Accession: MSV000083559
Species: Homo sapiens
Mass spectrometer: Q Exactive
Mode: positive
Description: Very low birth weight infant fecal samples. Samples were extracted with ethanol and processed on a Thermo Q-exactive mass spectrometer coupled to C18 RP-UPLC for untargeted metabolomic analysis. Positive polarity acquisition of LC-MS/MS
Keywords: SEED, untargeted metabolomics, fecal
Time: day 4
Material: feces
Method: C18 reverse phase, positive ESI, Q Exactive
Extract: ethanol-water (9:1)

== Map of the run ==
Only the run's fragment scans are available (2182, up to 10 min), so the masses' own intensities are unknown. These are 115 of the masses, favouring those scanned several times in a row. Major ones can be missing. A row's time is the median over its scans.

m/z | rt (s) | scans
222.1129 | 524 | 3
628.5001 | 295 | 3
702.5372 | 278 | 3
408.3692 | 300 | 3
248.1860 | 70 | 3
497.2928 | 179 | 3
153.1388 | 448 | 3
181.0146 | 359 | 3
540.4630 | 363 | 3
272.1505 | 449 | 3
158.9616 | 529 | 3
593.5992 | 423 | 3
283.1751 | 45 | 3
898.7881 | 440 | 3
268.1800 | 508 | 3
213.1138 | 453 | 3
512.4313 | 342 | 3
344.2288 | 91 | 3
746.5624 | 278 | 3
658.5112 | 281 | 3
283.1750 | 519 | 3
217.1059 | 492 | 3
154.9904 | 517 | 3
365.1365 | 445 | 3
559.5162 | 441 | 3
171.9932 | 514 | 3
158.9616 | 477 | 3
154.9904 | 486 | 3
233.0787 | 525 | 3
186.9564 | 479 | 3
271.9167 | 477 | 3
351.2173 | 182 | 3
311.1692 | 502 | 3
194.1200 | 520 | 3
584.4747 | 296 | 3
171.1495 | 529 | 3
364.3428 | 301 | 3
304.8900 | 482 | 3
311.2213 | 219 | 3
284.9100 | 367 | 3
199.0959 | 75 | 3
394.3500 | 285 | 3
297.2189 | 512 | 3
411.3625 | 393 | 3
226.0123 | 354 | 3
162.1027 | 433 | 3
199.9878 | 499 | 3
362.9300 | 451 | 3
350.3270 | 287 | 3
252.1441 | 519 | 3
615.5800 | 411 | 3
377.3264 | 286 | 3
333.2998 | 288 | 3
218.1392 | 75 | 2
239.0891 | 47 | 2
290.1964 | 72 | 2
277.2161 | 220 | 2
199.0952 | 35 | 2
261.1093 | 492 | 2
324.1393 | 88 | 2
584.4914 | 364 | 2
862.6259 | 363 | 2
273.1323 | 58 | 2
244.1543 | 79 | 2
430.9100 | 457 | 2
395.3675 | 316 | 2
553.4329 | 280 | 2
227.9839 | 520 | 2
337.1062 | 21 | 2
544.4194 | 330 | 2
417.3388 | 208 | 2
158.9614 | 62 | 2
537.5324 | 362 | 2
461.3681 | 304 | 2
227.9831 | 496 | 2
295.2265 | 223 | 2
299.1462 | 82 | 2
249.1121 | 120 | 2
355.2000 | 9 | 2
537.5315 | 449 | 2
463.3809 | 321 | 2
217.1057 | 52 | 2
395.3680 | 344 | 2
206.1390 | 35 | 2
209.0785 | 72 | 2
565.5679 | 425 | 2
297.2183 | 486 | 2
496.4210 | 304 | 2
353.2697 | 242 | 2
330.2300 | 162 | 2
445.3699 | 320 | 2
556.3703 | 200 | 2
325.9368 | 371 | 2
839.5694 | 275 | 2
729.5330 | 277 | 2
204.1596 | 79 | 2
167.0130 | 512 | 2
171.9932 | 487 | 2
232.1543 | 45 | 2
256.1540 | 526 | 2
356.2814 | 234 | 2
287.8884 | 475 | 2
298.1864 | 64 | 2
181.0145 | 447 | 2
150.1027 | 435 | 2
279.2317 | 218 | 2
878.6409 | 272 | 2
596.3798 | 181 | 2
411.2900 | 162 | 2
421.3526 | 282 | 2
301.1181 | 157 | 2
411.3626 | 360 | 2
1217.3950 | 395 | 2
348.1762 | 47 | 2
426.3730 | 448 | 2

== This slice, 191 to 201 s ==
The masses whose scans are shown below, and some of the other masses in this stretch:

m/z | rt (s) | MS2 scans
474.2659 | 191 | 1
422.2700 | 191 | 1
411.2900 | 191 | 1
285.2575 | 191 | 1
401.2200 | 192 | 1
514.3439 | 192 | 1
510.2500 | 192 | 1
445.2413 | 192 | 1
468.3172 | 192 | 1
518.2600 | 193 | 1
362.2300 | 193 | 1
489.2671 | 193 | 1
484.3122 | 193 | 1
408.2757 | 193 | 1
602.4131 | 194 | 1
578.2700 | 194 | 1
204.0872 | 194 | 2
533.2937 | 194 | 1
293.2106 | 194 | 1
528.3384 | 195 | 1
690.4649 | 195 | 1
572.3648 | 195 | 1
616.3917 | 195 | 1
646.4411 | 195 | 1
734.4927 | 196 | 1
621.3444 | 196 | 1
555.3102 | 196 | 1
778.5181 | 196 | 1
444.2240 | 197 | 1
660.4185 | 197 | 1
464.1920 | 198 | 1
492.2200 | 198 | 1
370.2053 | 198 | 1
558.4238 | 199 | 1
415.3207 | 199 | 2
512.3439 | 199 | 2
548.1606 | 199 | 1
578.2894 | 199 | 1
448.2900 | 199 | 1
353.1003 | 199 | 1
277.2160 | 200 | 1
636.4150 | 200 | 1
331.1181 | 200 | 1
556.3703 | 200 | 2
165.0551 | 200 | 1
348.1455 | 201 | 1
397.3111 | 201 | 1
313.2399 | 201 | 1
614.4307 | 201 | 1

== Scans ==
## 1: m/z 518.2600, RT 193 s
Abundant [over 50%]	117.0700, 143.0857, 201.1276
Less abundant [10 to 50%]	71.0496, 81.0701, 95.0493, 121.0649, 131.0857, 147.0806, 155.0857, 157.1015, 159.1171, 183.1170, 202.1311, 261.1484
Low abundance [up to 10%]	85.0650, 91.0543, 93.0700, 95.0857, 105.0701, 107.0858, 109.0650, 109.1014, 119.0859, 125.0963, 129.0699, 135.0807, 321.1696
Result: Ion C24H40NO11+, likely [M+NH4]+ of C24H36O11; structure open. (p = 0.96).
Peak formulas, by exact mass: 71.0496 C4H7O+; 81.0701 C6H9+; 85.0650 C5H9O+; 91.0543 C7H7+; 93.0700 C7H9+; 95.0493 C6H7O+; 95.0857 C7H11+; 105.0701 C8H9+; 107.0858 C8H11+; 109.0650 C7H9O+; 109.1014 C8H13+; 117.0700 C9H9+; 119.0859 C9H11+; 121.0649 C8H9O+; 125.0963 C8H13O+; 129.0699 C10H9+; 131.0857 C10H11+; 135.0807 C9H11O+; 143.0857 C11H11+; 147.0806 C10H11O+; 155.0857 C12H11+; 157.1015 C12H13+; 159.1171 C12H15+; 183.1170 C14H15+; 201.1276 C14H17O+; 261.1484 C16H21O3+; 321.1696 C18H25O5+

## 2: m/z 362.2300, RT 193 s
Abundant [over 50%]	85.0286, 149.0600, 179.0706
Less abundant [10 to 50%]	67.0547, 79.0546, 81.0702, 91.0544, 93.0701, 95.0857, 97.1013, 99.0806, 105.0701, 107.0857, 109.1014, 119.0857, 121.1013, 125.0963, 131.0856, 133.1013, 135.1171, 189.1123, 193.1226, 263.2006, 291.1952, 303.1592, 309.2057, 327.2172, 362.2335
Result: A weak lead: CAR 12:2, C19H33NO4, [M+Na]+. Another ion of the same compound would help confirm this. (p = 0.70).
Peak formulas, by exact mass: 67.0547 C5H7+; 79.0546 C6H7+; 81.0702 C6H9+; 85.0286 C4H5O2+; 91.0544 C7H7+; 93.0701 C7H9+; 95.0857 C7H11+; 97.1013 C7H13+; 99.0806 C6H11O+; 105.0701 C8H9+; 107.0857 C8H11+; 109.1014 C8H13+; 119.0857 C9H11+; 121.1013 C9H13+; 125.0963 C8H13O+; 131.0856 C10H11+; 133.1013 C10H13+; 135.1171 C10H15+; 149.0600 C9H9O2+; 179.0706 C10H11O3+; 189.1123 C9H17O4+; 193.1226 C12H17O2+; 263.2006 C17H27O2+; 362.2335 C19H33NNaO4+ (precursor)

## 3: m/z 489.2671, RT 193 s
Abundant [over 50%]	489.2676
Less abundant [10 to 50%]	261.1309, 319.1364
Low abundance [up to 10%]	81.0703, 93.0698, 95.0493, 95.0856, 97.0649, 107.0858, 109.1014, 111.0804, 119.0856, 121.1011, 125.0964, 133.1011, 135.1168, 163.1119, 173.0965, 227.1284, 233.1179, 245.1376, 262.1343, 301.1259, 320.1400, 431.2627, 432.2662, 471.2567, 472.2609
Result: Ion C22H42NaO10+, likely [M+Na]+ of C22H42O10; structure open. (p = 0.78).
Peak formulas, by exact mass: 173.0965 C12H13O+; 261.1309 C10H22NaO6+; 319.1364 C12H24NaO8+; 471.2567 C22H40NaO9+; 489.2676 C22H42NaO10+ (precursor)

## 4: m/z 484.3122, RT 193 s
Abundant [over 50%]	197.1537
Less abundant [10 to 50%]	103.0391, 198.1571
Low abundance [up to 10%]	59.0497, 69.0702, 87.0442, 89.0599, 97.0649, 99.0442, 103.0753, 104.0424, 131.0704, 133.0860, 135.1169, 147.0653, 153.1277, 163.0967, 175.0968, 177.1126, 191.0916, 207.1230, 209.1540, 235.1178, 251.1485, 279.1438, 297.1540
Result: Comes out with scan 3, and the two masses fit one molecule, C22H42O10, as [M+Na]+ there and [M+NH4]+ here. So this ion is probably C22H46NO10+.
Peak formulas, by exact mass: 87.0442 C4H7O2+; 89.0599 C4H9O2+; 99.0442 C5H7O2+; 103.0391 C4H7O3+; 133.0860 C6H13O3+; 135.1169 C10H15+; 147.0653 C6H11O4+; 197.1537 C12H21O2+

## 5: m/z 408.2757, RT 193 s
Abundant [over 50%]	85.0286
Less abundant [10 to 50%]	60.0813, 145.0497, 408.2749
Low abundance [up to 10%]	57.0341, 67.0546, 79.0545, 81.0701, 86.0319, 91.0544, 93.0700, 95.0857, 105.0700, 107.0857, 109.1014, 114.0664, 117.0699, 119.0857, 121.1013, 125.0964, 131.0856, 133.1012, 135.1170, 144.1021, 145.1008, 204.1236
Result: Fragments are those of a acylcarnitine. Mass fits CAR 16:4;O, C23H37NO5, as [M+H]+. Only the carbons, unsaturation and extra oxygens of the chain are known.
Peak formulas, by exact mass: 60.0813 C3H10N+; 85.0286 C4H5O2+; 144.1021 C7H14NO2+; 145.0497 C6H9O4+; 408.2749 C23H38NO5+ (precursor)

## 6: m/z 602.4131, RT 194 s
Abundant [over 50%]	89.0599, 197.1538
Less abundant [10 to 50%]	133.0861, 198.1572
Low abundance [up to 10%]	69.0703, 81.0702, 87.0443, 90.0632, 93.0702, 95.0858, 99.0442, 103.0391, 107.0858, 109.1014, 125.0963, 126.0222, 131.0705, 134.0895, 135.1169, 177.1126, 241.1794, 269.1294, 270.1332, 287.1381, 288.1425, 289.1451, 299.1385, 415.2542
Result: By mass alone: 135.1169 C10H15+, 89.0599 C4H9O2+, 87.0443 C4H7O2+. Commonly read as 89.0599 (polyethylene glycol unit), though other structures fit.

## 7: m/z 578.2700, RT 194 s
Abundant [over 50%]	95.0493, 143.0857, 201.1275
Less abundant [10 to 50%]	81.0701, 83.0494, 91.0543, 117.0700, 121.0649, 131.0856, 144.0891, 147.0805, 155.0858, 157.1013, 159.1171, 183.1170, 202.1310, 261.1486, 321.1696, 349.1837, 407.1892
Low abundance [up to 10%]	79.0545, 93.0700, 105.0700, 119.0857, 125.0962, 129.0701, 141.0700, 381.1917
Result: By mass alone: 159.1171 C12H15+, 157.1013 C12H13+, 155.0858 C12H11+, 143.0857 C11H11+, 141.0700 C11H9+, 131.0856 C10H11+, 129.0701 C10H9+, 119.0857 C9H11+, 117.0700 C9H9+, 105.0700 C8H9+, 93.0700 C7H9+, 91.0543 C7H7+, 83.0494 C5H7O+, 81.0701 C6H9+, 79.0545 C6H7+.

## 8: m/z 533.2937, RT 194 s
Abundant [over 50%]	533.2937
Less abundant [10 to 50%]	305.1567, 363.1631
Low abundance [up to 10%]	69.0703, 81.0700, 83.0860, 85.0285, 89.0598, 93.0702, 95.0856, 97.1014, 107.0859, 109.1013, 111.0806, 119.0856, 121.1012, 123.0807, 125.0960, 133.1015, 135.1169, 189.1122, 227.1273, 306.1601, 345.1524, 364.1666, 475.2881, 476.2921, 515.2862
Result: Ion C24H46NaO11+, likely [M+Na]+ of C24H46O11; structure open. Another ion of the same compound would help confirm this. (p = 0.88).
Peak formulas, by exact mass: 81.0700 C6H9+; 83.0860 C6H11+; 85.0285 C4H5O2+; 93.0702 C7H9+; 95.0856 C7H11+; 97.1014 C7H13+; 107.0859 C8H11+; 109.1013 C8H13+; 121.1012 C9H13+; 123.0807 C8H11O+; 125.0960 C8H13O+; 133.1015 C10H13+; 135.1169 C10H15+; 189.1122 C9H17O4+; 227.1273 C12H19O4+; 305.1567 C12H26NaO7+; 345.1524 C14H26NaO8+; 363.1631 C14H28NaO9+; 475.2881 C22H44NaO9+; 515.2862 C24H44NaO10+; 533.2937 C24H46NaO11+ (precursor)

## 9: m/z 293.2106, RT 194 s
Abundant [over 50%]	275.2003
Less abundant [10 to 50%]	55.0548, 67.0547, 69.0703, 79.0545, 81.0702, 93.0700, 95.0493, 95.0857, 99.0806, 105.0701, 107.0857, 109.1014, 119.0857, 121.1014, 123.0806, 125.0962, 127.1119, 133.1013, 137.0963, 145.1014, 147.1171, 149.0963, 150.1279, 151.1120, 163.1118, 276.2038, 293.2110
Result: Composition C18H29O3+; not identified further. (p = 1.00). Likely class: Fatty Acyls.
Peak formulas, by exact mass: 55.0548 C4H7+; 67.0547 C5H7+; 69.0703 C5H9+; 79.0545 C6H7+; 81.0702 C6H9+; 93.0700 C7H9+; 95.0493 C6H7O+; 95.0857 C7H11+; 99.0806 C6H11O+; 105.0701 C8H9+; 107.0857 C8H11+; 109.1014 C8H13+; 119.0857 C9H11+; 121.1014 C9H13+; 123.0806 C8H11O+; 125.0962 C8H13O+; 127.1119 C8H15O+; 133.1013 C10H13+; 137.0963 C9H13O+; 145.1014 C11H13+; 147.1171 C11H15+; 149.0963 C10H13O+; 151.1120 C10H15O+; 163.1118 C11H15O+; 275.2003 C18H27O2+; 293.2110 C18H29O3+ (precursor)

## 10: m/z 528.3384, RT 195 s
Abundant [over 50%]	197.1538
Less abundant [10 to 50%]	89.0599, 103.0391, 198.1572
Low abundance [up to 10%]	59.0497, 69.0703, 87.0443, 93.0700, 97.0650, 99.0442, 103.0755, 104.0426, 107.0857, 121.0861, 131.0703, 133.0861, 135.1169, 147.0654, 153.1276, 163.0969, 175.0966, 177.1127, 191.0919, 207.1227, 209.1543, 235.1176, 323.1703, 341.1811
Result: Comes out with scan 8, and together they fit one molecule, C24H46O11, as [M+Na]+ there and [M+NH4]+ here. The ion is then C24H50NO11+.
Peak formulas, by exact mass: 87.0443 C4H7O2+; 89.0599 C4H9O2+; 99.0442 C5H7O2+; 103.0391 C4H7O3+; 133.0861 C6H13O3+; 135.1169 C10H15+; 147.0654 C6H11O4+; 197.1538 C12H21O2+

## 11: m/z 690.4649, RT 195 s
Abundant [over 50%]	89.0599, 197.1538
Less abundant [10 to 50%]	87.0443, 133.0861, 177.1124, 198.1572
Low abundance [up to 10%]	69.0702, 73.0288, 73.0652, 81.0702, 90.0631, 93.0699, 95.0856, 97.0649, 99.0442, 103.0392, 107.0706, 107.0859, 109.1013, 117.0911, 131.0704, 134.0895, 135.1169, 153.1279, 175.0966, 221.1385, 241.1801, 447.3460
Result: Ion C32H68NO14+, likely [M+NH4]+ of C32H64O14; structure open. (p = 0.79).
Peak formulas, by exact mass: 87.0443 C4H7O2+; 89.0599 C4H9O2+; 99.0442 C5H7O2+; 133.0861 C6H13O3+; 135.1169 C10H15+; 177.1124 C8H17O4+; 197.1538 C12H21O2+
Possible structures for C32H64O14 [M+NH4]+ (probability): 0.11 O=C(CCCCCCCCCO)OCCOCCOCCOCCOCCOCCOCCOCCOCCOCCOCCO (in silico); 0.89 none of these

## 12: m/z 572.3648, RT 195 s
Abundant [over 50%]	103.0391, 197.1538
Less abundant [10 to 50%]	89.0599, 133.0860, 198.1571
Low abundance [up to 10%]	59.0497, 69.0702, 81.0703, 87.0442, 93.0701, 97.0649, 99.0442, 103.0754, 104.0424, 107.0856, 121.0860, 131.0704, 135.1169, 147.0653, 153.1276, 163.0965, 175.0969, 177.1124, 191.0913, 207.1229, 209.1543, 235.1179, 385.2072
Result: Ion C26H54NO12+, likely [M+NH4]+ of C26H50O12; structure open. (p = 0.99).
Peak formulas, by exact mass: 87.0442 C4H7O2+; 89.0599 C4H9O2+; 99.0442 C5H7O2+; 103.0391 C4H7O3+; 133.0860 C6H13O3+; 135.1169 C10H15+; 147.0653 C6H11O4+; 197.1538 C12H21O2+

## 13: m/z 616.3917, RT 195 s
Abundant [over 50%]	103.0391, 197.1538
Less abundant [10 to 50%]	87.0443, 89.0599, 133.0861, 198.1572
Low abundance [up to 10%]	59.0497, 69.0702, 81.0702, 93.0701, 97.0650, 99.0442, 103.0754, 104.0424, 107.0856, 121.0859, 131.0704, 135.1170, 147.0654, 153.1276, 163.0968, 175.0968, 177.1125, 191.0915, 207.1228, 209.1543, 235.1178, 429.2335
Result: Ion C28H58NO13+, likely [M+NH4]+ of C28H54O13; structure open. (p = 0.98).
Peak formulas, by exact mass: 87.0443 C4H7O2+; 89.0599 C4H9O2+; 99.0442 C5H7O2+; 103.0391 C4H7O3+; 131.0704 C6H11O3+; 133.0861 C6H13O3+; 135.1170 C10H15+; 147.0654 C6H11O4+; 197.1538 C12H21O2+

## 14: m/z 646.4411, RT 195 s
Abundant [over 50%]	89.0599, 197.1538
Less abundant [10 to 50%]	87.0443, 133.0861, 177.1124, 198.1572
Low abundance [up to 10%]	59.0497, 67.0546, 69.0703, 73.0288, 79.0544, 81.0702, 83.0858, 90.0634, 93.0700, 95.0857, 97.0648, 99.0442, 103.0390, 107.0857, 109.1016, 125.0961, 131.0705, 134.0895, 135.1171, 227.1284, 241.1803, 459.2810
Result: Ion C30H64NO13+, likely [M+NH4]+ of C30H60O13; structure open. (p = 0.96).
Peak formulas, by exact mass: 69.0703 C5H9+; 81.0702 C6H9+; 87.0443 C4H7O2+; 89.0599 C4H9O2+; 95.0857 C7H11+; 99.0442 C5H7O2+; 107.0857 C8H11+; 133.0861 C6H13O3+; 135.1171 C10H15+; 177.1124 C8H17O4+; 197.1538 C12H21O2+; 227.1284 C12H19O4+
Possible structures for C30H60O13 [M+NH4]+ (probability): 0.12 O=C(CCCCCCCCCO)OCCOCCOCCOCCOCCOCCOCCOCCOCCOCCO (in silico); 0.88 none of these

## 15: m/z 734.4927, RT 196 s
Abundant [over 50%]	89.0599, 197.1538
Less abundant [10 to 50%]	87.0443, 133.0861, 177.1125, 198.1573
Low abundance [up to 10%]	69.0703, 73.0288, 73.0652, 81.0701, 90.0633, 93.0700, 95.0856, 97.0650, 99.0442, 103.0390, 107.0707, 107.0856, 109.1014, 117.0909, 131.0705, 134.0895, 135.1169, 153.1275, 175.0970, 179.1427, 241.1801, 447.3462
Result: By mass alone: 135.1169 C10H15+, 89.0599 C4H9O2+, 87.0443 C4H7O2+. Commonly read as 89.0599 (polyethylene glycol unit), though other structures fit.

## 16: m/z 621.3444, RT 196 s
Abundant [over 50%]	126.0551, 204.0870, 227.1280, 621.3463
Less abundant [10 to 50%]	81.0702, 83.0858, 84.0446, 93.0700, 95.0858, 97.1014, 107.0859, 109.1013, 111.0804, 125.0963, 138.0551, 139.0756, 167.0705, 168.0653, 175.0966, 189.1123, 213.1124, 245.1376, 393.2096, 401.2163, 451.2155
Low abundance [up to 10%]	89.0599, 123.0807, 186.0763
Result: Ion C28H54NaO13+, likely [M+Na]+ of C28H54O13; structure open. Another ion of the same compound would help confirm this. (p = 0.89).
Peak formulas, by exact mass: 81.0702 C6H9+; 83.0858 C6H11+; 89.0599 C4H9O2+; 93.0700 C7H9+; 95.0858 C7H11+; 97.1014 C7H13+; 107.0859 C8H11+; 109.1013 C8H13+; 111.0804 C7H11O+; 123.0807 C8H11O+; 125.0963 C8H13O+; 139.0756 C8H11O2+; 167.0705 C9H11O3+; 175.0966 C8H15O4+; 189.1123 C9H17O4+; 213.1124 C11H17O4+; 227.1280 C12H19O4+; 393.2096 C16H34NaO9+; 401.2163 C18H34NaO8+; 621.3463 C28H54NaO13+ (precursor)

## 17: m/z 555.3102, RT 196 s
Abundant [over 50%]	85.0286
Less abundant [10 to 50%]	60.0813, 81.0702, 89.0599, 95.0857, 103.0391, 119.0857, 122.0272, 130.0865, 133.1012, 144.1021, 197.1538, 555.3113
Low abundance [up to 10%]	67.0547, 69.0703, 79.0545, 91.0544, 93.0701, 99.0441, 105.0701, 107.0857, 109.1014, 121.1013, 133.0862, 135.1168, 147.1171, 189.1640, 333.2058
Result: By mass alone: 147.1171 C11H15+, 135.1168 C10H15+, 133.1012 C10H13+, 133.0862 C6H13O3+, 121.1013 C9H13+, 119.0857 C9H11+, 109.1014 C8H13+, 107.0857 C8H11+, 105.0701 C8H9+, 103.0391 C4H7O3+, 95.0857 C7H11+, 93.0701 C7H9+, 91.0544 C7H7+, 89.0599 C4H9O2+, 85.0286 C4H5O2+, 81.0702 C6H9+, 79.0545 C6H7+, 69.0703 C5H9+, 67.0547 C5H7+, 60.0813 C3H10N+. Commonly read as 85.0286 (the acylcarnitine marker), though other structures fit. Candidate ion formulas, none certain: C28H47N2O7S+, score 0.16.

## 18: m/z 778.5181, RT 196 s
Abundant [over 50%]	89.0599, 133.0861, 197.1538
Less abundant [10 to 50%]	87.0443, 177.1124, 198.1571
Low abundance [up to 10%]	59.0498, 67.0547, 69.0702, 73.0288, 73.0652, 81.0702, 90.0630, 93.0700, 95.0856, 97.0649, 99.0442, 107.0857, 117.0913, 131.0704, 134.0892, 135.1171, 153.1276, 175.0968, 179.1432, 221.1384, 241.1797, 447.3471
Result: By mass alone: 135.1171 C10H15+, 89.0599 C4H9O2+, 87.0443 C4H7O2+, 69.0702 C5H9+. Commonly read as 89.0599 (polyethylene glycol unit), though other structures fit.

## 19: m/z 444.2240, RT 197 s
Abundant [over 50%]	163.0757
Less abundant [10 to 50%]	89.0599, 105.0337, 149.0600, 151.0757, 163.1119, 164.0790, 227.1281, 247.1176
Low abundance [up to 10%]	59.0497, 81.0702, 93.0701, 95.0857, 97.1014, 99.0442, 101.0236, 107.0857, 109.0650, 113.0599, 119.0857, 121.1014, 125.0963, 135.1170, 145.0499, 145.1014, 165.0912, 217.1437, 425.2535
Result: Ion C21H34NO9+, likely [M+NH4]+ of C21H30O9; structure open. (p = 0.97). Likely class: Benzene and substituted derivatives.
Peak formulas, by exact mass: 59.0497 C3H7O+; 81.0702 C6H9+; 89.0599 C4H9O2+; 93.0701 C7H9+; 95.0857 C7H11+; 97.1014 C7H13+; 99.0442 C5H7O2+; 101.0236 C4H5O3+; 105.0337 C7H5O+; 107.0857 C8H11+; 109.0650 C7H9O+; 113.0599 C6H9O2+; 119.0857 C9H11+; 121.1014 C9H13+; 125.0963 C8H13O+; 135.1170 C10H15+; 145.0499 C6H9O4+; 145.1014 C11H13+; 149.0600 C9H9O2+; 151.0757 C9H11O2+; 163.0757 C10H11O2+; 163.1119 C11H15O+; 165.0912 C10H13O2+; 217.1437 C11H21O4+; 227.1281 C12H19O4+; 247.1176 C11H19O6+

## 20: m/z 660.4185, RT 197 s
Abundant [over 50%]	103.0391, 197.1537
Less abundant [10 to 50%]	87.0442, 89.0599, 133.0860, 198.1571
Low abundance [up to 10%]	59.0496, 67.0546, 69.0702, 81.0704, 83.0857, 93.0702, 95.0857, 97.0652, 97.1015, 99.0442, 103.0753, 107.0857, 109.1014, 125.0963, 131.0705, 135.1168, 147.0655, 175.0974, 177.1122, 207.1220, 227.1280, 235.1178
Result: Ion C30H62NO14+, likely [M+NH4]+ of C30H58O14; structure open. (p = 0.99).
Peak formulas, by exact mass: 69.0702 C5H9+; 87.0442 C4H7O2+; 89.0599 C4H9O2+; 99.0442 C5H7O2+; 103.0391 C4H7O3+; 131.0705 C6H11O3+; 133.0860 C6H13O3+; 135.1168 C10H15+; 147.0655 C6H11O4+; 177.1122 C8H17O4+; 197.1537 C12H21O2+

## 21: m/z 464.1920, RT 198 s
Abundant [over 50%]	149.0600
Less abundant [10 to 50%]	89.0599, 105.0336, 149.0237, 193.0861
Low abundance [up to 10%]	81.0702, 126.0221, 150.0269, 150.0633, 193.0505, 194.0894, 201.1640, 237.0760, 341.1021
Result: Ion C23H30NO9+, likely [M+NH4]+ of C23H26O9; structure open. (p = 0.99). Likely class: Benzene and substituted derivatives.
Peak formulas, by exact mass: 89.0599 C4H9O2+; 105.0336 C7H5O+; 149.0237 C8H5O3+; 149.0600 C9H9O2+; 193.0861 C11H13O3+
Possible structures for C23H26O9 [M+NH4]+ (probability): 0.23 O=C(OCCOCCOC(=O)c1ccccc1C(=O)OCCOCCO)c1ccccc1 (in silico); 0.77 none of these

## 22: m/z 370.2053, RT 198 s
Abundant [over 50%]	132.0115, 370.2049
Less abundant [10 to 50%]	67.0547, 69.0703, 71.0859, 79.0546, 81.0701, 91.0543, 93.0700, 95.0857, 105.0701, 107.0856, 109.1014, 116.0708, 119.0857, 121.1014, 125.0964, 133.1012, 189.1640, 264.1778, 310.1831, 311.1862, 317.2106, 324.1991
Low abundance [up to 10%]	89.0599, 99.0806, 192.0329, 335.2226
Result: Ion C19H32NO4S+, likely [M+H]+ of C19H31NO4S; structure open. (p = 0.85). Likely class: Carboxylic acids and derivatives.
Peak formulas, by exact mass: 67.0547 C5H7+; 69.0703 C5H9+; 71.0859 C5H11+; 79.0546 C6H7+; 81.0701 C6H9+; 91.0543 C7H7+; 93.0700 C7H9+; 95.0857 C7H11+; 99.0806 C6H11O+; 105.0701 C8H9+; 107.0856 C8H11+; 109.1014 C8H13+; 116.0708 C5H10NO2+; 119.0857 C9H11+; 121.1014 C9H13+; 125.0964 C8H13O+; 132.0115 C4H6NO2S+; 133.1012 C10H13+; 189.1640 C14H21+; 192.0329 C6H10NO4S+; 264.1778 C16H26NS+; 310.1831 C17H28NO2S+; 324.1991 C18H30NO2S+; 370.2049 C19H32NO4S+ (precursor)

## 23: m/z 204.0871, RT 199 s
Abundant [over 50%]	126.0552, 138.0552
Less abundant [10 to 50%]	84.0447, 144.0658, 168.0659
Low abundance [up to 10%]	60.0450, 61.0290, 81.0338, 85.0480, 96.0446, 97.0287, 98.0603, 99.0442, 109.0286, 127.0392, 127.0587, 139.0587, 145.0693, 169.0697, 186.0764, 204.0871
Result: Composition C8H14NO5+; not identified further. (p = 1.00). Likely class: Organooxygen compounds.
Peak formulas, by exact mass: 84.0447 C4H6NO+; 96.0446 C5H6NO+; 98.0603 C5H8NO+; 126.0552 C6H8NO2+; 138.0552 C7H8NO2+; 144.0658 C6H10NO3+; 168.0659 C8H10NO3+; 186.0764 C8H12NO4+; 204.0871 C8H14NO5+ (precursor)

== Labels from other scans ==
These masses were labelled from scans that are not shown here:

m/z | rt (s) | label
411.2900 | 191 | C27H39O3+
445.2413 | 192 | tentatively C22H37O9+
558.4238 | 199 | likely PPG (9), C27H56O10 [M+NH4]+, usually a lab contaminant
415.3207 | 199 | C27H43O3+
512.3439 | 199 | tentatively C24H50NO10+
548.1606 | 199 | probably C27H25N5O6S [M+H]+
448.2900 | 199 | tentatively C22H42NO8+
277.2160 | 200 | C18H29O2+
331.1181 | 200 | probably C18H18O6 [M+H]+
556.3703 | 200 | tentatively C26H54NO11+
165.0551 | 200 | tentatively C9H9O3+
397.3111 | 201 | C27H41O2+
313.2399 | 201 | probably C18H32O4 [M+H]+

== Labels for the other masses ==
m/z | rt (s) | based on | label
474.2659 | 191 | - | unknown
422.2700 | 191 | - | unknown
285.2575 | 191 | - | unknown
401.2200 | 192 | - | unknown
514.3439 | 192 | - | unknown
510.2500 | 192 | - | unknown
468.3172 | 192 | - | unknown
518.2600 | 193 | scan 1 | probably C24H36O11 [M+NH4]+
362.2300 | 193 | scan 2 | tentatively CAR 12:2, C19H33NO4 [M+Na]+
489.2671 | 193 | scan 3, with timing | probably [M+Na]+ of the molecule that gives 484.3122 (C22H42O10), in a PEG-type series, so probably a contaminant
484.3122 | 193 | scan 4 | probably C22H42O10 [M+NH4]+, in a PEG-type series, so probably a contaminant
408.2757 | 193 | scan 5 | CAR 16:4;O, C23H37NO5 [M+H]+
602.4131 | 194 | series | likely an ethoxylated polymer, in a series with steps of C2H4O
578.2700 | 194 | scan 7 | unknown
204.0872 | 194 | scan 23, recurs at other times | C8H14NO5+ (perhaps background, or a peak's tail)
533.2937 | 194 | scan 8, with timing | probably [M+Na]+ of the molecule that gives 528.3384 (C24H46O11), in a PEG-type series, so probably a contaminant
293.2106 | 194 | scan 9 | C18H29O3+
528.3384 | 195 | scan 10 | probably C24H46O11 [M+NH4]+, in a PEG-type series, so probably a contaminant
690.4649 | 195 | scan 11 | probably C32H64O14 [M+NH4]+, in a PEG-type series, so probably a contaminant
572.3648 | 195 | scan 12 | probably C26H50O12 [M+NH4]+, in a PEG-type series, so probably a contaminant
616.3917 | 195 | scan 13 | probably C28H54O13 [M+NH4]+, in a PEG-type series, so probably a contaminant
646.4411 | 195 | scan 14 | probably C30H60O13 [M+NH4]+, in a PEG-type series, so probably a contaminant
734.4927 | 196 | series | likely an ethoxylated polymer, in a series with steps of C2H4O
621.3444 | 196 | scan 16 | probably C28H54O13 [M+Na]+
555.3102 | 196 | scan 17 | unknown
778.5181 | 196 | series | likely an ethoxylated polymer, in a series with steps of C2H4O
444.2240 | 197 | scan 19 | probably C21H30O9 [M+NH4]+
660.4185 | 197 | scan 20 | probably C30H58O14 [M+NH4]+, in a PEG-type series, so probably a contaminant
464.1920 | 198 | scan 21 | probably C23H26O9 [M+NH4]+
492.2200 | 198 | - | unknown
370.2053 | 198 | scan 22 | probably C19H31NO4S [M+H]+
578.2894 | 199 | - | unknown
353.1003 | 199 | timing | probably [M+Na]+ of the molecule that gives 331.1181 (C18H18O6)
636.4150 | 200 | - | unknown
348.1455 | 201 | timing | probably [M+NH4]+ of the molecule that gives 331.1181 (C18H18O6)
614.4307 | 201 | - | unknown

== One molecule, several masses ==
- At 193 s, 2 masses probably come from one molecule, C22H42O10, in a PEG-type series, so probably a contaminant: 484.3122 [M+NH4]+ and 489.2671 [M+Na]+.
- At 195 s, 2 masses probably come from one molecule, C24H46O11, in a PEG-type series, so probably a contaminant: 528.3384 [M+NH4]+ and 533.2937 [M+Na]+.
- At 200 s, 3 masses probably come from one molecule, C18H18O6: 331.1181 [M+H]+, 353.1003 [M+Na]+ and 348.1455 [M+NH4]+.